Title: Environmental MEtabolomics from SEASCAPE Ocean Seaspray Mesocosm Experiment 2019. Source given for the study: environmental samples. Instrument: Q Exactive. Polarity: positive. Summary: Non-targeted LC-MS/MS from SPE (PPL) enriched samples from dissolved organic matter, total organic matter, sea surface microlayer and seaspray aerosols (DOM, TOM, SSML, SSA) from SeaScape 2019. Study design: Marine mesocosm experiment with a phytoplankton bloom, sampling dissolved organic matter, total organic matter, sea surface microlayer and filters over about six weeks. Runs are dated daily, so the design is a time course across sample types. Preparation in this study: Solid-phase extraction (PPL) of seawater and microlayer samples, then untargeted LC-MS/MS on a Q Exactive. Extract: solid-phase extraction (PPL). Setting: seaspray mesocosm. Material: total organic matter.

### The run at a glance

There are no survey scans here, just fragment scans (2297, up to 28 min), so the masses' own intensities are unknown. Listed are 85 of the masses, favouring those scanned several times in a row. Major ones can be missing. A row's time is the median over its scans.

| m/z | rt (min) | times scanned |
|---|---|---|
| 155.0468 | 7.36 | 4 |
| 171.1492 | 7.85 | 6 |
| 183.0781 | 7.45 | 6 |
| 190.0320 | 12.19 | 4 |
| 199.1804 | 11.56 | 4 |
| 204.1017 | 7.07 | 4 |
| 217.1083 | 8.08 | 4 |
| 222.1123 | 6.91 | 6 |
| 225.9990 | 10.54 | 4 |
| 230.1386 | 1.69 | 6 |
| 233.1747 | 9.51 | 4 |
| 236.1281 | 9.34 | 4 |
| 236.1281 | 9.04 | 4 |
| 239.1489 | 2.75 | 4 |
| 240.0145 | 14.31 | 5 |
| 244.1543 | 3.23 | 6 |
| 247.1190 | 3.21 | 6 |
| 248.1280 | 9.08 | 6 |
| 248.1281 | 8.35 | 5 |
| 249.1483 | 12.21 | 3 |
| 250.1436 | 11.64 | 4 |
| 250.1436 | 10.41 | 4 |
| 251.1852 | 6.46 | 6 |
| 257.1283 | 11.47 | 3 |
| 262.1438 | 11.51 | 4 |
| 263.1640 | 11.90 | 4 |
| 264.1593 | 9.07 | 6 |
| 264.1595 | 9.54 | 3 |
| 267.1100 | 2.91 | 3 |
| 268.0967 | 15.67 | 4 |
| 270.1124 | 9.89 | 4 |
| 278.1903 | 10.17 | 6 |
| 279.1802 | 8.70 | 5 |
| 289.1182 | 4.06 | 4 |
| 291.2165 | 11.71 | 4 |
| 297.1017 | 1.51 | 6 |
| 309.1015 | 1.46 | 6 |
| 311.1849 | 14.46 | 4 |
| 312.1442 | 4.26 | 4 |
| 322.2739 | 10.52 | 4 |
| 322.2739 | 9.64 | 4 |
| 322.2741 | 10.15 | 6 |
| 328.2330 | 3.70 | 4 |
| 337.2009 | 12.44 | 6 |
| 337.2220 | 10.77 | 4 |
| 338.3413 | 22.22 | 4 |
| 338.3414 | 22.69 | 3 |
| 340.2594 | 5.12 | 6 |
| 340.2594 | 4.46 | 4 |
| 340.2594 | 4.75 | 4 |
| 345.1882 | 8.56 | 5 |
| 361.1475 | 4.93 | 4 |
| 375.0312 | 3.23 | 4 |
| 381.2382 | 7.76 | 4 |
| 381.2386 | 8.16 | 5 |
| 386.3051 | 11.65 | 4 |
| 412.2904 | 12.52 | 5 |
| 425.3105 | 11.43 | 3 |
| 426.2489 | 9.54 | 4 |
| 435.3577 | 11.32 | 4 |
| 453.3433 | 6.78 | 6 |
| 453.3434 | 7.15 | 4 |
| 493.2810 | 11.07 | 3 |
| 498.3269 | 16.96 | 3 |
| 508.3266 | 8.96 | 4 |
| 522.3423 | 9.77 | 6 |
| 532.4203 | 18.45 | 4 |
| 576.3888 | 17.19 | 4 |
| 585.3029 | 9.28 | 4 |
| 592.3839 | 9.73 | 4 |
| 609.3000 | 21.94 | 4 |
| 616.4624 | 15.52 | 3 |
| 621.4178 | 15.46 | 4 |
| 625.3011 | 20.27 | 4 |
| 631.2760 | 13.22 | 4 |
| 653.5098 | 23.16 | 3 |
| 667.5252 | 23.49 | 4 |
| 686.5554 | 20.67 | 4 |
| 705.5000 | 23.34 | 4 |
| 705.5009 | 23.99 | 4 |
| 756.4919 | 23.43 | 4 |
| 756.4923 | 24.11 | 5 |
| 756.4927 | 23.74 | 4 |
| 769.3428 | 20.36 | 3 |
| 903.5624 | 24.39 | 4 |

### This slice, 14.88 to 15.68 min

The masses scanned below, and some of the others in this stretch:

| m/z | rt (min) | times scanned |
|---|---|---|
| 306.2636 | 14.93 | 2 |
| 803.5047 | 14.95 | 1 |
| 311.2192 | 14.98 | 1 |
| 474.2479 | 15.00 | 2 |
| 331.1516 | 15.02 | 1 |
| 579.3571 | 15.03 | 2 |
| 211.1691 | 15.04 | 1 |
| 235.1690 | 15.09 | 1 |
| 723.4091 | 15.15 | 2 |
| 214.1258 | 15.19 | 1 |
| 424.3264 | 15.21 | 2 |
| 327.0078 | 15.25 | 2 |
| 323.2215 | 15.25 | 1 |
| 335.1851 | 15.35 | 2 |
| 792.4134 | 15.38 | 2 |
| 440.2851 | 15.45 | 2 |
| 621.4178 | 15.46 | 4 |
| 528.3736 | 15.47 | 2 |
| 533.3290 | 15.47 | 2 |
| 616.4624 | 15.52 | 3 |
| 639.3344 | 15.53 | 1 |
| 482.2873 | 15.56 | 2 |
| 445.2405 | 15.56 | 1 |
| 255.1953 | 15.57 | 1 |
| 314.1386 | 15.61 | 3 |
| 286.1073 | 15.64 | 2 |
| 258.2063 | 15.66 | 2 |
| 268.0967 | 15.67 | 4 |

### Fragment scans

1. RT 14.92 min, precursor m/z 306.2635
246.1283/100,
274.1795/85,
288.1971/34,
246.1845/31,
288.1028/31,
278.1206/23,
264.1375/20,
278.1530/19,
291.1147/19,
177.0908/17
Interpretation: Best ion formula, uncertain: C16H36NO4+. A better scan would help confirm this.

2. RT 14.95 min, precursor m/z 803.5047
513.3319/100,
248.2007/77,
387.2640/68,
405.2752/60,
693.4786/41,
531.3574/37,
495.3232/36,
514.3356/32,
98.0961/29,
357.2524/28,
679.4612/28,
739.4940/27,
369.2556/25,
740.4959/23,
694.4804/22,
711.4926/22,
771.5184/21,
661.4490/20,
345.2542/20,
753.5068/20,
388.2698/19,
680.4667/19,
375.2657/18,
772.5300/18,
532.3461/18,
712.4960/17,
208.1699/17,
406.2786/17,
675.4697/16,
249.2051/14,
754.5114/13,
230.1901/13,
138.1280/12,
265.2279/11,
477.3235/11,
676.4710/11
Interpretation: Low-mass fragments fit 138.1280 C9H16N+, 98.0961 C6H12N+.

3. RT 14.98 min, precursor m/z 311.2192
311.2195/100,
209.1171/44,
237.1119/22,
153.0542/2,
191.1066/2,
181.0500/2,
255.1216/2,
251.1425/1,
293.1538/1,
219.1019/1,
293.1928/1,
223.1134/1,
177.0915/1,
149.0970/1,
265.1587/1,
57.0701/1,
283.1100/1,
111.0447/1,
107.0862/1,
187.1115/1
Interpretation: Best ion formula, uncertain: C16H32NaO4+. This ion alone may not settle the call.

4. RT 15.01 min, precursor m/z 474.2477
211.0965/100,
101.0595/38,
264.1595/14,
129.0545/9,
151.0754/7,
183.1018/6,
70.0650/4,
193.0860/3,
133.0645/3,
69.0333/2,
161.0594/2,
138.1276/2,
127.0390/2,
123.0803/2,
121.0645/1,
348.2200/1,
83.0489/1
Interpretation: Formula candidates: C26H36NO7+ 0.81. Under C26H36NO7+: fragments: 264.1595 C15H22NO3+, 211.0965 C11H15O4+, 183.1018 C10H15O3+, 151.0754 C9H11O2+, 129.0545 C6H9O3+, 101.0595 C5H9O2+.

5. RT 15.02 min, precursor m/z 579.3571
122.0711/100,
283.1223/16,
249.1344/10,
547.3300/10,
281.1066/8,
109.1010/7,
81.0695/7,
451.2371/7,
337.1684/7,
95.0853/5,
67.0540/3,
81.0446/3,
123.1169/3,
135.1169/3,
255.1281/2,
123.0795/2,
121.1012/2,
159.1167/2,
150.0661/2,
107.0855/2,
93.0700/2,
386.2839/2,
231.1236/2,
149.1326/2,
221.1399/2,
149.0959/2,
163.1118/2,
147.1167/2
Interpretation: Formula candidates: C30H51N4O5S+ 0.38. Low-mass fragments fit 122.0711 C6H8N3+, 109.1010 C8H13+, 95.0853 C7H11+, 81.0695 C6H9+.

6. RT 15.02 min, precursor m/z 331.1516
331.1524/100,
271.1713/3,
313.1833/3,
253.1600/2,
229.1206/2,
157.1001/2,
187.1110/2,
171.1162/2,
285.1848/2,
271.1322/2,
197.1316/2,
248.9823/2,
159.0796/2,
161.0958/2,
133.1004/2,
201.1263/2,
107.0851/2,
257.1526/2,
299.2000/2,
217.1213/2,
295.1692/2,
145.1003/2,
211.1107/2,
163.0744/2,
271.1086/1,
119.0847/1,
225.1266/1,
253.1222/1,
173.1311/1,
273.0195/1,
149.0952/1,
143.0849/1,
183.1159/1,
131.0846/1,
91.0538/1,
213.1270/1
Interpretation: Best ion formula, uncertain: C17H24NaO5+. Confidence 0.83.
Annotated peaks: 331.1524 precursor; 271.1322 C17H19O3+; 257.1526 C17H21O2+; 253.1222 C17H17O2+; 229.1206 C13H18NaO2+; 225.1266 C16H17O+; 217.1213 C14H17O2+; 213.1270 C15H17O+; 211.1107 C15H15O+; 201.1263 C14H17O+; 197.1316 C15H17+; 187.1110 C13H15O+; 183.1159 C14H15+; 171.1162 C13H15+; 163.0744 C10H11O2+; 161.0958 C11H13O+; 159.0796 C11H11O+; 149.0952 C10H13O+; 145.1003 C11H13+; 143.0849 C11H11+; 133.1004 C10H13+; 131.0846 C10H11+; 119.0847 C9H11+; 107.0851 C8H11+; 91.0538 C7H7+

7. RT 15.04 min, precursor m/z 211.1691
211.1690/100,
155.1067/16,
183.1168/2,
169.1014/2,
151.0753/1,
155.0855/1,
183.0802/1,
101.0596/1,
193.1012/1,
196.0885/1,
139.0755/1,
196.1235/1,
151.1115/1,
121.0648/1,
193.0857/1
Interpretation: Ion C13H23O2+, likely [M+H]+ of C13H22O2; structure open. Confidence 0.83.
Annotated peaks: 211.1690 precursor; 155.1067 C9H15O2+; 139.0755 C8H11O2+; 101.0596 C5H9O2+

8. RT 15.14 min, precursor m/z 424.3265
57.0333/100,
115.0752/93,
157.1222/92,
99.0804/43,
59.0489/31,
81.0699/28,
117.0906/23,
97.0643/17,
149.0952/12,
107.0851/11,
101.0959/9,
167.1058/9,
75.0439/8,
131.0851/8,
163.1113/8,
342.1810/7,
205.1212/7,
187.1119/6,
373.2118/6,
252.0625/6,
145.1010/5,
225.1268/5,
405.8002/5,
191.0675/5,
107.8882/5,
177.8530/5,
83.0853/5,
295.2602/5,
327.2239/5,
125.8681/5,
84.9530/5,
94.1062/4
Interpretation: [M+NH4]+ of C21H42O7; best candidate, uncertain: C=CCOCC(C)OCC(C)OCC(C)OCC(C)OCC(C)OCC(C)O. Confidence 0.60. Likely class: Organooxygen compounds.
Annotated peaks: 205.1212 C13H17O2+; 187.1119 C13H15O+; 167.1058 C10H15O2+; 163.1113 C11H15O+; 157.1222 C9H17O2+; 149.0952 C10H13O+; 145.1010 C11H13+; 131.0851 C10H11+; 117.0906 C6H13O2+; 115.0752 C6H11O2+; 107.0851 C8H11+; 101.0959 C6H13O+; 99.0804 C6H11O+; 97.0643 C6H9O+; 83.0853 C6H11+; 81.0699 C6H9+; 75.0439 C3H7O2+; 59.0489 C3H7O+; 57.0333 C3H5O+
Possible structures for C21H42O7 [M+NH4]+ (probability): C=CCOCC(C)OCC(C)OCC(C)OCC(C)OCC(C)OCC(C)O (0.60); C=CCOC(C)COC(C)COC(C)COC(C)COC(C)COC(C)CO (in silico) (0.03); not listed (0.37)

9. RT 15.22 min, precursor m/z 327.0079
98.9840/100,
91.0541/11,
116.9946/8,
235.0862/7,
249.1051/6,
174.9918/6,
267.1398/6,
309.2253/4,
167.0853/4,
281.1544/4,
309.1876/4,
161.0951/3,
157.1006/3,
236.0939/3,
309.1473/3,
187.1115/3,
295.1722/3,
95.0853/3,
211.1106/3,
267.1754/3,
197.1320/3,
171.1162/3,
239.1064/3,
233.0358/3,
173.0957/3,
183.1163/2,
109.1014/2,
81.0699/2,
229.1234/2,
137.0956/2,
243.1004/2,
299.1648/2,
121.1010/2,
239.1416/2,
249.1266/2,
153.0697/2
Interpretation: Ion C9H19Cl3O4P+, likely [M+H]+ of C9H18Cl3O4P; structure open. Confidence 0.72.
Annotated peaks: 91.0541 C7H7+

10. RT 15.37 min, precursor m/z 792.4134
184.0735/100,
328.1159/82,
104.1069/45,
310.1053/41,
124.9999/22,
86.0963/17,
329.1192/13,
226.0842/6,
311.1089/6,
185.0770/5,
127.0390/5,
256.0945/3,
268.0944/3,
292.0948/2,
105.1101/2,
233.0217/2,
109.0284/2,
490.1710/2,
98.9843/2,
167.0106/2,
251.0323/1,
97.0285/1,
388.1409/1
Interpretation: Low-mass fragments fit 127.0390 C6H7O3+, 104.1069 C5H14NO+, 86.0963 C5H12N+. Commonly read as 104.1069 (choline), though other structures fit.

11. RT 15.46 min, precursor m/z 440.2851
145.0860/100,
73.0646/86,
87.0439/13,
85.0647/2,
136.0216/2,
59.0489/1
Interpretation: Ion C20H42NO9+, likely [M+NH4]+ of C20H38O9; structure open. Confidence 0.79.
Annotated peaks: 145.0860 C7H13O3+; 87.0439 C4H7O2+; 73.0646 C4H9O+

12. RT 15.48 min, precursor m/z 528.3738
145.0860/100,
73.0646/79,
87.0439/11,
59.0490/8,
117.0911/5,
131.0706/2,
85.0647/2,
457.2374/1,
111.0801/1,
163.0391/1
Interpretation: Ion C25H54NO10+, likely [M+NH4]+ of C25H50O10; structure open. Confidence 0.84.
Annotated peaks: 145.0860 C7H13O3+; 117.0911 C6H13O2+; 87.0439 C4H7O2+; 73.0646 C4H9O+; 59.0490 C3H7O+

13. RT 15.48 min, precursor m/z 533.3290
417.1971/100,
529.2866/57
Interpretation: Comes out with scan 12, and together they fit one molecule, C25H50O10, as [M+NH4]+ there and [M+Na]+ here. That would make the ion C25H50NaO10+.

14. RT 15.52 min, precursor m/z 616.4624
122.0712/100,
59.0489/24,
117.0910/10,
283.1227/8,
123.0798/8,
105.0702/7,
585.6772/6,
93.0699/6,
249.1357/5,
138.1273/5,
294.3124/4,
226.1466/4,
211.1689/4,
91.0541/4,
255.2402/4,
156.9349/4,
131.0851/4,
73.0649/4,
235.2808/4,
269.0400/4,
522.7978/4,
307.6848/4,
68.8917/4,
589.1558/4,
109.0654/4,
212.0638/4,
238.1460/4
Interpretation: Best ion formula, uncertain: C30H66NO11+. A better scan would help confirm this.

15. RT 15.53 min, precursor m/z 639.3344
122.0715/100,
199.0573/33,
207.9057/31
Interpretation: Ion C31H52NaO12+, likely [M+Na]+ of C31H52O12; structure open. This ion alone may not settle the call. Confidence 0.87.
Annotated peaks: 199.0573 C7H12NaO5+; 122.0715 C8H10O+•

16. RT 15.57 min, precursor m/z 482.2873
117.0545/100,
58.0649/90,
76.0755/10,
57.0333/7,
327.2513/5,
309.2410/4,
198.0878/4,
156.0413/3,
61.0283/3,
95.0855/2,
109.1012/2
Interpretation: Ion C22H45NO8P+, likely [M+H]+ of C22H44NO8P; structure open. Confidence 0.91. Likely class: Glycerophospholipids.
Annotated peaks: 117.0545 C5H9O3+; 76.0755 C3H10NO+; 58.0649 C3H8N+; 57.0333 C3H5O+

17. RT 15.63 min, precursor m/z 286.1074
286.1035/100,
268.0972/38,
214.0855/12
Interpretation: Ion C16H16NO4+, likely [M+H]+ of C16H15NO4; structure open. Confidence 0.91.
Annotated peaks: 268.0972 C16H14NO3+; 214.0855 C13H12NO2+
Possible structures for C16H15NO4 [M+H]+ (probability): Coumarin 343, O=C(O)c1cc2cc3c4c(c2oc1=O)CCCN4CCC3 (0.21); not listed (0.79)

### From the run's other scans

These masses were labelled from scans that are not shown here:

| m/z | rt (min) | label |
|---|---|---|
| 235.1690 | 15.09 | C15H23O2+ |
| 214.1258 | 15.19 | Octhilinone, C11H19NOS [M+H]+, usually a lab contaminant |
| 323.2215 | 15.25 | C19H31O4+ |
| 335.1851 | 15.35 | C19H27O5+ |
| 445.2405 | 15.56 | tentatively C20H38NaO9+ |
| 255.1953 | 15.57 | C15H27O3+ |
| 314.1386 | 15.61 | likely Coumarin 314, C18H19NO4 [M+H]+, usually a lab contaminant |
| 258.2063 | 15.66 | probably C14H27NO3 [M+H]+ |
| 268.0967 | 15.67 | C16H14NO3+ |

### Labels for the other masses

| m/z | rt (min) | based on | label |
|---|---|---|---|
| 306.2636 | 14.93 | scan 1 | tentatively C16H36NO4+ |
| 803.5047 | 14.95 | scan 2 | unassigned |
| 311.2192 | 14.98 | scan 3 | tentatively C16H32NaO4+ |
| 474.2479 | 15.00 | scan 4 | unassigned |
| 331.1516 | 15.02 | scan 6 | tentatively C17H24NaO5+ |
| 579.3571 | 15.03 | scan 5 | unassigned |
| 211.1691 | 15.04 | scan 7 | probably C13H22O2 [M+H]+ |
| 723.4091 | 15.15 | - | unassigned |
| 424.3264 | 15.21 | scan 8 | tentatively C=CCOCC(C)OCC(C)OCC(C)OCC(C)OCC(C)OCC(C)O, C21H42O7 [M+NH4]+, usually a lab contaminant |
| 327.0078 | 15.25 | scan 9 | probably C9H18Cl3O4P [M+H]+ |
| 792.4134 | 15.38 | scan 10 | unassigned |
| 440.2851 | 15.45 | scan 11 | probably C20H38O9 [M+NH4]+ |
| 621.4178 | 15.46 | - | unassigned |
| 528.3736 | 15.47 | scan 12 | probably C25H50O10 [M+NH4]+ |
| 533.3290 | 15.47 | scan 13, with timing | probably [M+Na]+ of the molecule that gives 528.3736 (C25H50O10) |
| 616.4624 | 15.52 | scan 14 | tentatively C30H66NO11+ |
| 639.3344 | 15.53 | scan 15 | probably C31H52O12 [M+Na]+ |
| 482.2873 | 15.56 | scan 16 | probably C22H44NO8P [M+H]+ |
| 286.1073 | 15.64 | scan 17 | probably C16H15NO4 [M+H]+ |

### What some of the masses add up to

- At 15.47 min, 2 masses probably come from one molecule, C25H50O10: 528.3736 [M+NH4]+ and 533.3290 [M+Na]+.